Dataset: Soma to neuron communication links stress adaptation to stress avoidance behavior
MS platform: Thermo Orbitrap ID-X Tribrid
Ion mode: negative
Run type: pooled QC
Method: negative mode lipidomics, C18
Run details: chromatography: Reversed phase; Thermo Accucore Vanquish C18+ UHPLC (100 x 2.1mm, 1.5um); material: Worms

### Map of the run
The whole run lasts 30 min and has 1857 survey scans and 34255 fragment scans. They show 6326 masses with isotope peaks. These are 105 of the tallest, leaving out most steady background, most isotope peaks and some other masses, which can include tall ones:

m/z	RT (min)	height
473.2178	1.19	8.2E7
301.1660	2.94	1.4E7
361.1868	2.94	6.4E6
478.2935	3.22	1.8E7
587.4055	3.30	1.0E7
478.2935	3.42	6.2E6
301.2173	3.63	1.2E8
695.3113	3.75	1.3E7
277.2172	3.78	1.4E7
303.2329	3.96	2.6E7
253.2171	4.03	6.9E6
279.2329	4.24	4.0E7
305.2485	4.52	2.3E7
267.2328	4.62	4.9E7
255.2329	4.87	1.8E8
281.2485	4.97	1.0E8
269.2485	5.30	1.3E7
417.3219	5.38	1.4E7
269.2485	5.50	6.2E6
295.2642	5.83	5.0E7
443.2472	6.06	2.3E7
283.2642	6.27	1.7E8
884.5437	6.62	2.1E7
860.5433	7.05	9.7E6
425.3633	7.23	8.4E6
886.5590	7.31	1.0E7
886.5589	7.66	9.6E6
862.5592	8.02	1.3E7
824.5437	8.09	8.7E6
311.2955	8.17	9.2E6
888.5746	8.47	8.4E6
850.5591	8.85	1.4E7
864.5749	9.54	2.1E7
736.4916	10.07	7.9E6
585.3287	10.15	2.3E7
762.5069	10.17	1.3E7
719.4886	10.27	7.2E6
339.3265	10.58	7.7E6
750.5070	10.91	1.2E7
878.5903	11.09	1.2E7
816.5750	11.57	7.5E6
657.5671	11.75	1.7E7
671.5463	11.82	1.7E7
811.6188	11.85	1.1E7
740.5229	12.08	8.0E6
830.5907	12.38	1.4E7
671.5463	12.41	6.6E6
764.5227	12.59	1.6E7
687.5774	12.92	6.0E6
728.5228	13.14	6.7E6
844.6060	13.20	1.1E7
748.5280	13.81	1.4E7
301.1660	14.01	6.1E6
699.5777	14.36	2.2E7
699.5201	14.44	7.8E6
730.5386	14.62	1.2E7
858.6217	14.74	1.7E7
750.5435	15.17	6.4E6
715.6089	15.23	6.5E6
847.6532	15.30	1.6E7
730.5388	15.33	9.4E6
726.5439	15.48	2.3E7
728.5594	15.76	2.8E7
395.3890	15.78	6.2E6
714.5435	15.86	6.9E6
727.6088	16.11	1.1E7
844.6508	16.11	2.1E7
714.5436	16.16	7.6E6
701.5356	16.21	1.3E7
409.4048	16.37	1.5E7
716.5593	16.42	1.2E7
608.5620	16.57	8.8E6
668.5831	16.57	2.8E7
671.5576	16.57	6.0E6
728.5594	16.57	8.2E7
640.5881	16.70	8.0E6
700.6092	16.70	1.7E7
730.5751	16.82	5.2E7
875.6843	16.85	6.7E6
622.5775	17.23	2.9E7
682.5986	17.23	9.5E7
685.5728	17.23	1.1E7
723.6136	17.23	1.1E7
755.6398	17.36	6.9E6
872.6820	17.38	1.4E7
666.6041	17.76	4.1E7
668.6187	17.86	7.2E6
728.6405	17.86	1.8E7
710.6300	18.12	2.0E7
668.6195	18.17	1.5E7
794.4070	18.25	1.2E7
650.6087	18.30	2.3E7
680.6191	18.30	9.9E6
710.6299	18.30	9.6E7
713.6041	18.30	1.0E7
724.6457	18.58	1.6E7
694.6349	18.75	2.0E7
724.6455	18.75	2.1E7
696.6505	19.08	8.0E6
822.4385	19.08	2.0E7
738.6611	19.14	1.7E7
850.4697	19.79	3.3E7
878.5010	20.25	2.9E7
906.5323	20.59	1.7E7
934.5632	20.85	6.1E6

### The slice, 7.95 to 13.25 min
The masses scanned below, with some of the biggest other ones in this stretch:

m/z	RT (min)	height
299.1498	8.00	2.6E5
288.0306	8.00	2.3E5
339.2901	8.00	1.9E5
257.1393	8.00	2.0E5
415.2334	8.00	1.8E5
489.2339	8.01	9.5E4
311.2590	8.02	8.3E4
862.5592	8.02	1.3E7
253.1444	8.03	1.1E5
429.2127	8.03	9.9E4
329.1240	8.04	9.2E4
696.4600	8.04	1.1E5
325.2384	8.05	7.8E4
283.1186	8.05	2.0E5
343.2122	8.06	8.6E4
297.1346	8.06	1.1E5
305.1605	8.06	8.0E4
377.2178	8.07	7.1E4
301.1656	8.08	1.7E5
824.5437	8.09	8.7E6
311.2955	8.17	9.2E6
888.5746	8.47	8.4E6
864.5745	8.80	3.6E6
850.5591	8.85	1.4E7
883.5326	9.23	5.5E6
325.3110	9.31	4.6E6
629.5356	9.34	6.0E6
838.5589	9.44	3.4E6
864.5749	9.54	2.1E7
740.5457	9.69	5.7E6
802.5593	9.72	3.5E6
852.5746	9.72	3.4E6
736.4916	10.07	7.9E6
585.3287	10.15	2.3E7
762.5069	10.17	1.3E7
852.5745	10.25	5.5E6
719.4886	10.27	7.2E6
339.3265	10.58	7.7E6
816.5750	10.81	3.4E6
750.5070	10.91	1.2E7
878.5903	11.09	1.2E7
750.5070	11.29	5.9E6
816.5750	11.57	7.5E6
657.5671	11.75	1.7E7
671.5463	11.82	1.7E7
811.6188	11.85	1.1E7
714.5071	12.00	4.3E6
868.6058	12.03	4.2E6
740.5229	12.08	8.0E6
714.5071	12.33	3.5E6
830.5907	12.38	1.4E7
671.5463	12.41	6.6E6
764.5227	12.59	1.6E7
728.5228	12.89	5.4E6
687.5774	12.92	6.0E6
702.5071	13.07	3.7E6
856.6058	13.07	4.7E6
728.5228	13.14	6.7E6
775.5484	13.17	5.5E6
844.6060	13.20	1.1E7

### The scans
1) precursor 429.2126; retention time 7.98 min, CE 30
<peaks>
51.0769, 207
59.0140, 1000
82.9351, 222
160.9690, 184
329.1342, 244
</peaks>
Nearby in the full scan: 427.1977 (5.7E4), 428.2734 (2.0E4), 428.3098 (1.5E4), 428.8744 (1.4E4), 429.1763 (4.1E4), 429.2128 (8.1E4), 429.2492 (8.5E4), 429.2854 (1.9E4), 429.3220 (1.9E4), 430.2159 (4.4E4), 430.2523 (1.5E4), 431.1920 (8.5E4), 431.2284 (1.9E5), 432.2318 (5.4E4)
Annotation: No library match. No formula scored well. The spectrum may be mixed.

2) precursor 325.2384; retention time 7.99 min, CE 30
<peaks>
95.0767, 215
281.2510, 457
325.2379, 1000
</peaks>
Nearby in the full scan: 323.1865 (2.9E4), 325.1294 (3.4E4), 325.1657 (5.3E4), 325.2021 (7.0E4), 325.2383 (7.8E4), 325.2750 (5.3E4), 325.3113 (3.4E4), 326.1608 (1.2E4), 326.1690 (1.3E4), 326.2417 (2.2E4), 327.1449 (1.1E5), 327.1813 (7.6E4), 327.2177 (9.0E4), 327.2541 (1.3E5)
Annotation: Tentative composition C19H33O4-. A better scan would help confirm this. The spectrum may be mixed.

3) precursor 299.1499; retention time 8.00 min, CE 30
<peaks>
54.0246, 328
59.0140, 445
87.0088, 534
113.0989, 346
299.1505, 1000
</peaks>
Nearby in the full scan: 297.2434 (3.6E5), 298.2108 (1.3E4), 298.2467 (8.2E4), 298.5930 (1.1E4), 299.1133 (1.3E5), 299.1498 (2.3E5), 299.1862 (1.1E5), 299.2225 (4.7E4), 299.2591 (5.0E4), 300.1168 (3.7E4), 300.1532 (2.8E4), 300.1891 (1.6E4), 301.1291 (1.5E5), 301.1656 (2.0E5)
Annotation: Composition C15H23O6-; not identified further. A better scan would help confirm this. Estimated probability 0.96. The spectrum may be mixed.
Peaks:
  59.0140 C2H3O2-
  87.0088 C3H3O3-
  299.1505 precursor

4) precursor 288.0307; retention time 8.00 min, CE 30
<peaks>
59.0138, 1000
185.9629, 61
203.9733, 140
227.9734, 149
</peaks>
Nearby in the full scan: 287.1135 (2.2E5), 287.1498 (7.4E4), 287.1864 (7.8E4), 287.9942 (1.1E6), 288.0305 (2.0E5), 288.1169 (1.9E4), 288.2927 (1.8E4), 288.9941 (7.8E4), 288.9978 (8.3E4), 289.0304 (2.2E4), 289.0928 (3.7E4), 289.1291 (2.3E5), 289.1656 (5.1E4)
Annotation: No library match. Ranked ion formulas (unconfirmed): C11H12Cl2N3O2-, score 0.88. The first would be C11H13Cl2N3O2 as [M-H]-. Under C11H12Cl2N3O2-: assigned ions: 227.9734 C8H4Cl2N3O-, 203.9733 C6H4Cl2N3O-, 185.9629 C6H2Cl2N3-, 59.0138 C2H3O2-. The spectrum may be mixed.

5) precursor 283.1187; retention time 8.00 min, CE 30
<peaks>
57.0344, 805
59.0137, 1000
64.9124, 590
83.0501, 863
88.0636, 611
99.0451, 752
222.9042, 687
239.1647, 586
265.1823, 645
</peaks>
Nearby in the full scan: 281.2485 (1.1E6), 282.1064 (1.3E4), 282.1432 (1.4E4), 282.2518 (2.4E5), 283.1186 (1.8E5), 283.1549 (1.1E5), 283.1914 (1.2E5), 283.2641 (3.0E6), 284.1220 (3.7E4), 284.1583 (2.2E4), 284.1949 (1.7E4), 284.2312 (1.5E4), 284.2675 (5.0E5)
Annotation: Composition C14H19O6-; not identified further. A better scan would help confirm this. Estimated probability 0.96. The spectrum may be mixed.
Peaks:
  57.0344 C3H5O-
  59.0137 C2H3O2-
  83.0501 C5H7O-
  99.0451 C5H7O2-

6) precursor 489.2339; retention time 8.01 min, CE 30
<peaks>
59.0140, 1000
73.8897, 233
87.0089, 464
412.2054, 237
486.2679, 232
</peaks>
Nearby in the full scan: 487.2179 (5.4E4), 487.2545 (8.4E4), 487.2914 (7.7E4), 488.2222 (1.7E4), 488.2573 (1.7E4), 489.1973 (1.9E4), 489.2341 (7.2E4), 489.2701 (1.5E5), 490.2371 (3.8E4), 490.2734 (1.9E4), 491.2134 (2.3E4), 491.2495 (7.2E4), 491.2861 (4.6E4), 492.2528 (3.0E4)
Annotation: Composition C23H37O11-; not identified further. A better scan would help confirm this. Estimated probability 0.95. The spectrum may be mixed.
Peaks:
  59.0140 C2H3O2-
  87.0089 C3H3O3-

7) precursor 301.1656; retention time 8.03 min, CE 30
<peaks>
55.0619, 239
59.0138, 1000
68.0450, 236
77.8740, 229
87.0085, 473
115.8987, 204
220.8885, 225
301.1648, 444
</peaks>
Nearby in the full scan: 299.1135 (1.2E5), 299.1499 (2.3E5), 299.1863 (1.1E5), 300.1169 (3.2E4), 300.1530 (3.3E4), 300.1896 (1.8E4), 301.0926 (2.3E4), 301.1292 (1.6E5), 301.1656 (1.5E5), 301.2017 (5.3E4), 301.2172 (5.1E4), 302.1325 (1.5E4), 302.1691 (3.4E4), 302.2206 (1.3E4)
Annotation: Tentative composition C15H25O6-. Estimated probability 0.75. The spectrum may be mixed.
Peaks:
  59.0138 C2H3O2-
  87.0085 C3H3O3-
  301.1648 precursor

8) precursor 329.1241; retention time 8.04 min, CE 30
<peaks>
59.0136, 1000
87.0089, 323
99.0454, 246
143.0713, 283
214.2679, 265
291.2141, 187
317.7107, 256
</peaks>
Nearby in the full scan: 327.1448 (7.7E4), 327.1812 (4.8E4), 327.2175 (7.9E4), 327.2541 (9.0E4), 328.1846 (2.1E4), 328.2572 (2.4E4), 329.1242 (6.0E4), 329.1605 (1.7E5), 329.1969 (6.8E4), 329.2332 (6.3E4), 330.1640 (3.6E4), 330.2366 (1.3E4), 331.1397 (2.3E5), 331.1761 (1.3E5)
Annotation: Tentative composition C15H21O8-. A better scan would help confirm this. Estimated probability 0.83. The spectrum may be mixed.
Peaks:
  59.0136 C2H3O2-
  87.0089 C3H3O3-
  99.0454 C5H7O2-
  143.0713 C7H11O3-

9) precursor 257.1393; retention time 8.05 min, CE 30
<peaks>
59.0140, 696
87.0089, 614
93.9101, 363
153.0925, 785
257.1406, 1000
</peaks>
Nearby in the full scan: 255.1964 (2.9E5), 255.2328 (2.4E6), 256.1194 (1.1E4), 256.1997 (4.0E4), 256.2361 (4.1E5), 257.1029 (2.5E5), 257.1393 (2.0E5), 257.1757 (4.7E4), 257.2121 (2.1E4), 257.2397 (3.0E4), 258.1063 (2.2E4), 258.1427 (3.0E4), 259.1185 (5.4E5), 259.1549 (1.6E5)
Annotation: Tentative composition C13H21O5-. Estimated probability 0.89. The spectrum may be mixed.
Peaks:
  59.0140 C2H3O2-
  87.0089 C3H3O3-
  153.0925 C9H13O2-
  257.1406 precursor

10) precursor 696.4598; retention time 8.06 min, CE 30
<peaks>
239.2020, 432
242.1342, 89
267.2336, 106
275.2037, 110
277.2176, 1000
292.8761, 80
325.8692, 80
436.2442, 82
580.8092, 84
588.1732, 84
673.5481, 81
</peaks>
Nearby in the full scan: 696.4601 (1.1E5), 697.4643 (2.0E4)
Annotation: Tentative composition C38H67NO8P-.
Peaks:
  239.2020 C15H27O2-
  267.2336 C17H31O2-
  277.2176 C18H29O2-

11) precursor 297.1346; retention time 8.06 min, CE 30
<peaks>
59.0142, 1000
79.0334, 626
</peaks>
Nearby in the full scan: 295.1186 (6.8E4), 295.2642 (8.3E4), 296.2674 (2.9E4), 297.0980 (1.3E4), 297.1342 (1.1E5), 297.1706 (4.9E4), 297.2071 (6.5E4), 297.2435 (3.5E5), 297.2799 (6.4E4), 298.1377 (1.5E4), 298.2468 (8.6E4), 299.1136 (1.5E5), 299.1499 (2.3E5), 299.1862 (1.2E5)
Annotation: Composition C15H21O6-; not identified further. A better scan would help confirm this. Estimated probability 0.96. The spectrum may be mixed.
Peaks:
  59.0142 C2H3O2-

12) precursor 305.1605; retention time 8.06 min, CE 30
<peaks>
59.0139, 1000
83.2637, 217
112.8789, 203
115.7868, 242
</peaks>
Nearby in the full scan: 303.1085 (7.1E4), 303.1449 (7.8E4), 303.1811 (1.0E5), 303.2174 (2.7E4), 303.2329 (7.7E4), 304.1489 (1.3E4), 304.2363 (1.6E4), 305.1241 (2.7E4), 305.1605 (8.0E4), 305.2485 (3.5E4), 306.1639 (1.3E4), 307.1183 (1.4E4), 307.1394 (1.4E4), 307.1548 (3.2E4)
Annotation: Composition C14H25O7-; not identified further. A better scan would help confirm this. Estimated probability 0.94.
Peaks:
  59.0139 C2H3O2-

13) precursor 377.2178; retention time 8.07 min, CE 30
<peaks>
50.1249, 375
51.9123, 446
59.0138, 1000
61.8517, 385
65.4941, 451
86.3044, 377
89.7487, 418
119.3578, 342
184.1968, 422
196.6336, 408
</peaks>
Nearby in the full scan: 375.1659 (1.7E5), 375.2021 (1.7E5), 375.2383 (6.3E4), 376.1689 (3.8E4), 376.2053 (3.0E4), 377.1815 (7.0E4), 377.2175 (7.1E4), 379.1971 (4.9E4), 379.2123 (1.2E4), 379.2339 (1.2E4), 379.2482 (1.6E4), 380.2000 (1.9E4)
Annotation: Tentative composition C18H33O8-. Much of the strong signal is not assigned to this ion.

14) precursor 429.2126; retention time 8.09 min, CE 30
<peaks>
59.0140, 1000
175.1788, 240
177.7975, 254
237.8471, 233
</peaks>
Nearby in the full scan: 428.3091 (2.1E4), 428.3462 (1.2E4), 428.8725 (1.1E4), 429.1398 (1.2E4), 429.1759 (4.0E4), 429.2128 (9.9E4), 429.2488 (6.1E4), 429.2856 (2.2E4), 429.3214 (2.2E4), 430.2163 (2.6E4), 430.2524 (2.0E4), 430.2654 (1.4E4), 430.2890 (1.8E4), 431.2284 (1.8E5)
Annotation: Composition C21H33O9-; not identified further. A better scan would help confirm this. Estimated probability 0.97. The spectrum may be mixed.
Peaks:
  59.0140 C2H3O2-

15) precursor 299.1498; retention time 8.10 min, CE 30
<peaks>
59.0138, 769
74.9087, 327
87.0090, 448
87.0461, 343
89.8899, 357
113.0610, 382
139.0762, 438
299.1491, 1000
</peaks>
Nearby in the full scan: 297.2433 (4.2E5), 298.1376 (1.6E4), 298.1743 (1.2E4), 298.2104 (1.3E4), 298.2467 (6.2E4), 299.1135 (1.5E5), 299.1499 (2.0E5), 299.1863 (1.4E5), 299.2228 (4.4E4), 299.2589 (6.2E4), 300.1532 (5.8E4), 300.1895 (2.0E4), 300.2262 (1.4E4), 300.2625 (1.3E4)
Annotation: Tentative composition C15H23O6-. A better scan would help confirm this. Estimated probability 0.86. The spectrum may be mixed.
Peaks:
  59.0138 C2H3O2-
  87.0090 C3H3O3-
  87.0461 C4H7O2-
  113.0610 C6H9O2-
  139.0762 C8H11O2-
  299.1491 precursor

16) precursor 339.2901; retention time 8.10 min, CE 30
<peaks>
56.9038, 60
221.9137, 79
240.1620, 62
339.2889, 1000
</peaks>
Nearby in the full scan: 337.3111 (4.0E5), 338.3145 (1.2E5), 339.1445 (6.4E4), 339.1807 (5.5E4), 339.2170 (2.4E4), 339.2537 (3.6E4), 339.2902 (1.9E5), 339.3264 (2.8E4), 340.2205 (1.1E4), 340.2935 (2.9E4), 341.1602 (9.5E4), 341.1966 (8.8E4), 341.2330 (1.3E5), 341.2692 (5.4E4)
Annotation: Tentative composition C21H39O3-. The spectrum may be mixed.

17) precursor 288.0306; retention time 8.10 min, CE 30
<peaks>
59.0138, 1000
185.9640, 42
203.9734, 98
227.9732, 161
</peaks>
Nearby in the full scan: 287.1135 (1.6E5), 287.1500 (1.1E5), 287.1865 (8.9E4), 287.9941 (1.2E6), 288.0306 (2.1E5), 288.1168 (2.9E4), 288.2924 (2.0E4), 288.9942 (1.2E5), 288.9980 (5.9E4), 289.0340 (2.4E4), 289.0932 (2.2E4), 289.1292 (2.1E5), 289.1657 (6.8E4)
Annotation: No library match. Ranked ion formulas (unconfirmed): C11H12Cl2N3O2-, score 0.63. The first would be C11H13Cl2N3O2 as [M-H]-. Under C11H12Cl2N3O2-: peaks explained: 227.9732 C8H4Cl2N3O-, 203.9734 C6H4Cl2N3O-, 185.9640 C6H2Cl2N3-, 59.0138 C2H3O2-. The spectrum may be mixed.

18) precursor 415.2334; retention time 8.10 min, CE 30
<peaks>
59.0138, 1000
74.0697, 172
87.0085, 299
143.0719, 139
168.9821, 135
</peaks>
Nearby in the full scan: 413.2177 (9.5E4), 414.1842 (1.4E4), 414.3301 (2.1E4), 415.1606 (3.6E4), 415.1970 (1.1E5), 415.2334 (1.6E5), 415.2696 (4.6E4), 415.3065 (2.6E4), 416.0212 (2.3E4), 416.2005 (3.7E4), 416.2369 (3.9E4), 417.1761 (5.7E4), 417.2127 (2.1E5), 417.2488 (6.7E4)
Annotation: Tentative composition C21H35O8-. Estimated probability 0.85. The spectrum may be mixed.
Peaks:
  59.0138 C2H3O2-
  87.0085 C3H3O3-
  143.0719 C7H11O3-

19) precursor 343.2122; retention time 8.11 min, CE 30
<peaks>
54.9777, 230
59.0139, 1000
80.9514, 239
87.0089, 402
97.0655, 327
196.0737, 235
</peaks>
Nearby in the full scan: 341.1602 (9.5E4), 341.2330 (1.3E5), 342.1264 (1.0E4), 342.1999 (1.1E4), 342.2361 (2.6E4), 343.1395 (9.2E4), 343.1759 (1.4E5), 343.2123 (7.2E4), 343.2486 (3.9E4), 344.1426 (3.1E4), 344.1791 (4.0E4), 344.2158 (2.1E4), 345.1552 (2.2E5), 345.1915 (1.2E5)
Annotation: Tentative composition C18H31O6-. Estimated probability 0.69. The spectrum may be mixed.
Peaks:
  59.0139 C2H3O2-
  87.0089 C3H3O3-
  97.0655 C6H9O-
  196.0737 C10H12O4-•

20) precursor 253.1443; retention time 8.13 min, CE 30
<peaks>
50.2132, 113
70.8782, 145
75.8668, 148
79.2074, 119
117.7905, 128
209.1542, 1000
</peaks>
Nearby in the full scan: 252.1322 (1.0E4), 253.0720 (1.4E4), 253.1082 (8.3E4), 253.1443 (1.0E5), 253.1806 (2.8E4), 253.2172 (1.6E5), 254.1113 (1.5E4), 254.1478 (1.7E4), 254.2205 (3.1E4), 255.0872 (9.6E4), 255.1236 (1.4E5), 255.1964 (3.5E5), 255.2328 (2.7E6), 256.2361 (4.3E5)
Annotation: C14H21O4-; most likely C14H22O4 as [M-H]-. No structure assigned. A better scan would help confirm this. Estimated probability 0.72. The spectrum may be mixed.
Candidates for C14H22O4 [M-H]-, with the chance of each:
  C=C1C(=O)OC(CCCCCCCC)C1C(=O)O, p=0.23
  4-methyl-2-octyl-5-oxo-2H-furan-3-carboxylic acid, CCCCCCCCC1OC(=O)C(C)=C1C(=O)O, p=0.03
  none of these, p=0.74
Peaks:
  209.1542 C13H21O2- loss of CO2

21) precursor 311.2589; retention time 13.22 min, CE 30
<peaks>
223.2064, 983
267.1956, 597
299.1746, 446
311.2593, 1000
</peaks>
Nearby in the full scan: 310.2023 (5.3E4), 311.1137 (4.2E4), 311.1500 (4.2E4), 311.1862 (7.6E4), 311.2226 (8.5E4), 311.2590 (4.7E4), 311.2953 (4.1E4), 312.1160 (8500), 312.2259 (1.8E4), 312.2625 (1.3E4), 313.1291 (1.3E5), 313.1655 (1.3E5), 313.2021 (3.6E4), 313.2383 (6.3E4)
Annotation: Composition C19H35O3-; not identified further. Estimated probability 0.99.
Peaks:
  223.2064 C15H27O- loss of C4H8O2
  267.1956 C16H27O3- loss of C3H8
  311.2593 precursor

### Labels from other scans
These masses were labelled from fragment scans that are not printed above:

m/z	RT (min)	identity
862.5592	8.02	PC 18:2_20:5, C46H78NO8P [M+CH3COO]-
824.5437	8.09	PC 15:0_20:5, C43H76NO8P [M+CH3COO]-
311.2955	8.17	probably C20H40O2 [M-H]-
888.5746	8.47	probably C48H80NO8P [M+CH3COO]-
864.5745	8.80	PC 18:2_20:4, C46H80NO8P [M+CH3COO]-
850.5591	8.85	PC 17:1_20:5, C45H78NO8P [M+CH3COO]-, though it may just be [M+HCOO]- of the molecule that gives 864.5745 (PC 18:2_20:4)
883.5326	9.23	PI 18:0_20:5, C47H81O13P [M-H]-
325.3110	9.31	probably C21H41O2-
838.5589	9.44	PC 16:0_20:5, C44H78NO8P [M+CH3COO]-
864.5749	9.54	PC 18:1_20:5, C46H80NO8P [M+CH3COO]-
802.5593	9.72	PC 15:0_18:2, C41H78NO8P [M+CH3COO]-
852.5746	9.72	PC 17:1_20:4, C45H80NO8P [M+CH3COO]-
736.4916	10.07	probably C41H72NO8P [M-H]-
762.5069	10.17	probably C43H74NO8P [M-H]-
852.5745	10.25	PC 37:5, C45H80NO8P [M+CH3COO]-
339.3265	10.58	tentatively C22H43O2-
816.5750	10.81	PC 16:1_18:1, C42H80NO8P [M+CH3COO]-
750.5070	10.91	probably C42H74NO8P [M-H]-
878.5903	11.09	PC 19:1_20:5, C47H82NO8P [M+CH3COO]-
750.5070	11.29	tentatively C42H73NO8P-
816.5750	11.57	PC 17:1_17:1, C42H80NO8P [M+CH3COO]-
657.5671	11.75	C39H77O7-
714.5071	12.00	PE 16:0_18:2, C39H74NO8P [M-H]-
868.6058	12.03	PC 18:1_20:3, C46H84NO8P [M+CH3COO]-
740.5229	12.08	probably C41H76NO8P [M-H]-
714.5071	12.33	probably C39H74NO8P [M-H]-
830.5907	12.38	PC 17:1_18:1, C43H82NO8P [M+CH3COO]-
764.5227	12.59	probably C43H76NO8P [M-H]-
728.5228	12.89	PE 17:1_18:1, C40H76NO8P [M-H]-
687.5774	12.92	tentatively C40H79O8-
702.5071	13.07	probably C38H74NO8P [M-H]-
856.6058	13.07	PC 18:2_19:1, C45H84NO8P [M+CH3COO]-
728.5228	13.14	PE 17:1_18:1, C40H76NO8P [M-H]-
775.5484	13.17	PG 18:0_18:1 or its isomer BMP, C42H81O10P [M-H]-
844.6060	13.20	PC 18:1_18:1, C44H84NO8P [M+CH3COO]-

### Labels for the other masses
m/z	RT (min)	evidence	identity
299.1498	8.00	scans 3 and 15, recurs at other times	probably C15H23O6- (the spectrum may be mixed) (perhaps background, or a peak's tail)
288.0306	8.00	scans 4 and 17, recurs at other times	unassigned (perhaps background, or a peak's tail)
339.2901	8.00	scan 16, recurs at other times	tentatively C21H39O3- (the spectrum may be mixed) (perhaps background, or a peak's tail)
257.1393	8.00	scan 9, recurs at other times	tentatively C13H21O5- (the spectrum may be mixed) (perhaps background, or a peak's tail)
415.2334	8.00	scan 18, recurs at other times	tentatively C21H35O8- (the spectrum may be mixed) (perhaps background, or a peak's tail)
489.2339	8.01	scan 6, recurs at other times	probably C23H37O11- (the spectrum may be mixed) (perhaps background, or a peak's tail)
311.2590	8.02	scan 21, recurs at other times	C19H35O3- (perhaps background, or a peak's tail)
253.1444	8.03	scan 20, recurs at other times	probably C14H22O4 [M-H]- (the spectrum may be mixed) (perhaps background, or a peak's tail)
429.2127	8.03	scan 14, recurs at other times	probably C21H33O9- (the spectrum may be mixed) (perhaps background, or a peak's tail)
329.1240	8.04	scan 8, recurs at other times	tentatively C15H21O8- (the spectrum may be mixed) (perhaps background, or a peak's tail)
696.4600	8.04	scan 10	tentatively C38H67NO8P-
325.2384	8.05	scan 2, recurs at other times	tentatively C19H33O4- (the spectrum may be mixed) (perhaps background, or a peak's tail)
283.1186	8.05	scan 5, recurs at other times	probably C14H19O6- (the spectrum may be mixed) (perhaps background, or a peak's tail)
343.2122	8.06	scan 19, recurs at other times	tentatively C18H31O6- (the spectrum may be mixed) (perhaps background, or a peak's tail)
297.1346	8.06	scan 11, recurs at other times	probably C15H21O6- (the spectrum may be mixed) (perhaps background, or a peak's tail)
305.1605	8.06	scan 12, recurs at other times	probably C14H25O7- (perhaps background, or a peak's tail)
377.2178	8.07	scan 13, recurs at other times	tentatively C18H33O8- (the spectrum may be mixed) (perhaps background, or a peak's tail)
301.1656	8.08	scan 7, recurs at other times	tentatively C15H25O6- (the spectrum may be mixed) (perhaps background, or a peak's tail)
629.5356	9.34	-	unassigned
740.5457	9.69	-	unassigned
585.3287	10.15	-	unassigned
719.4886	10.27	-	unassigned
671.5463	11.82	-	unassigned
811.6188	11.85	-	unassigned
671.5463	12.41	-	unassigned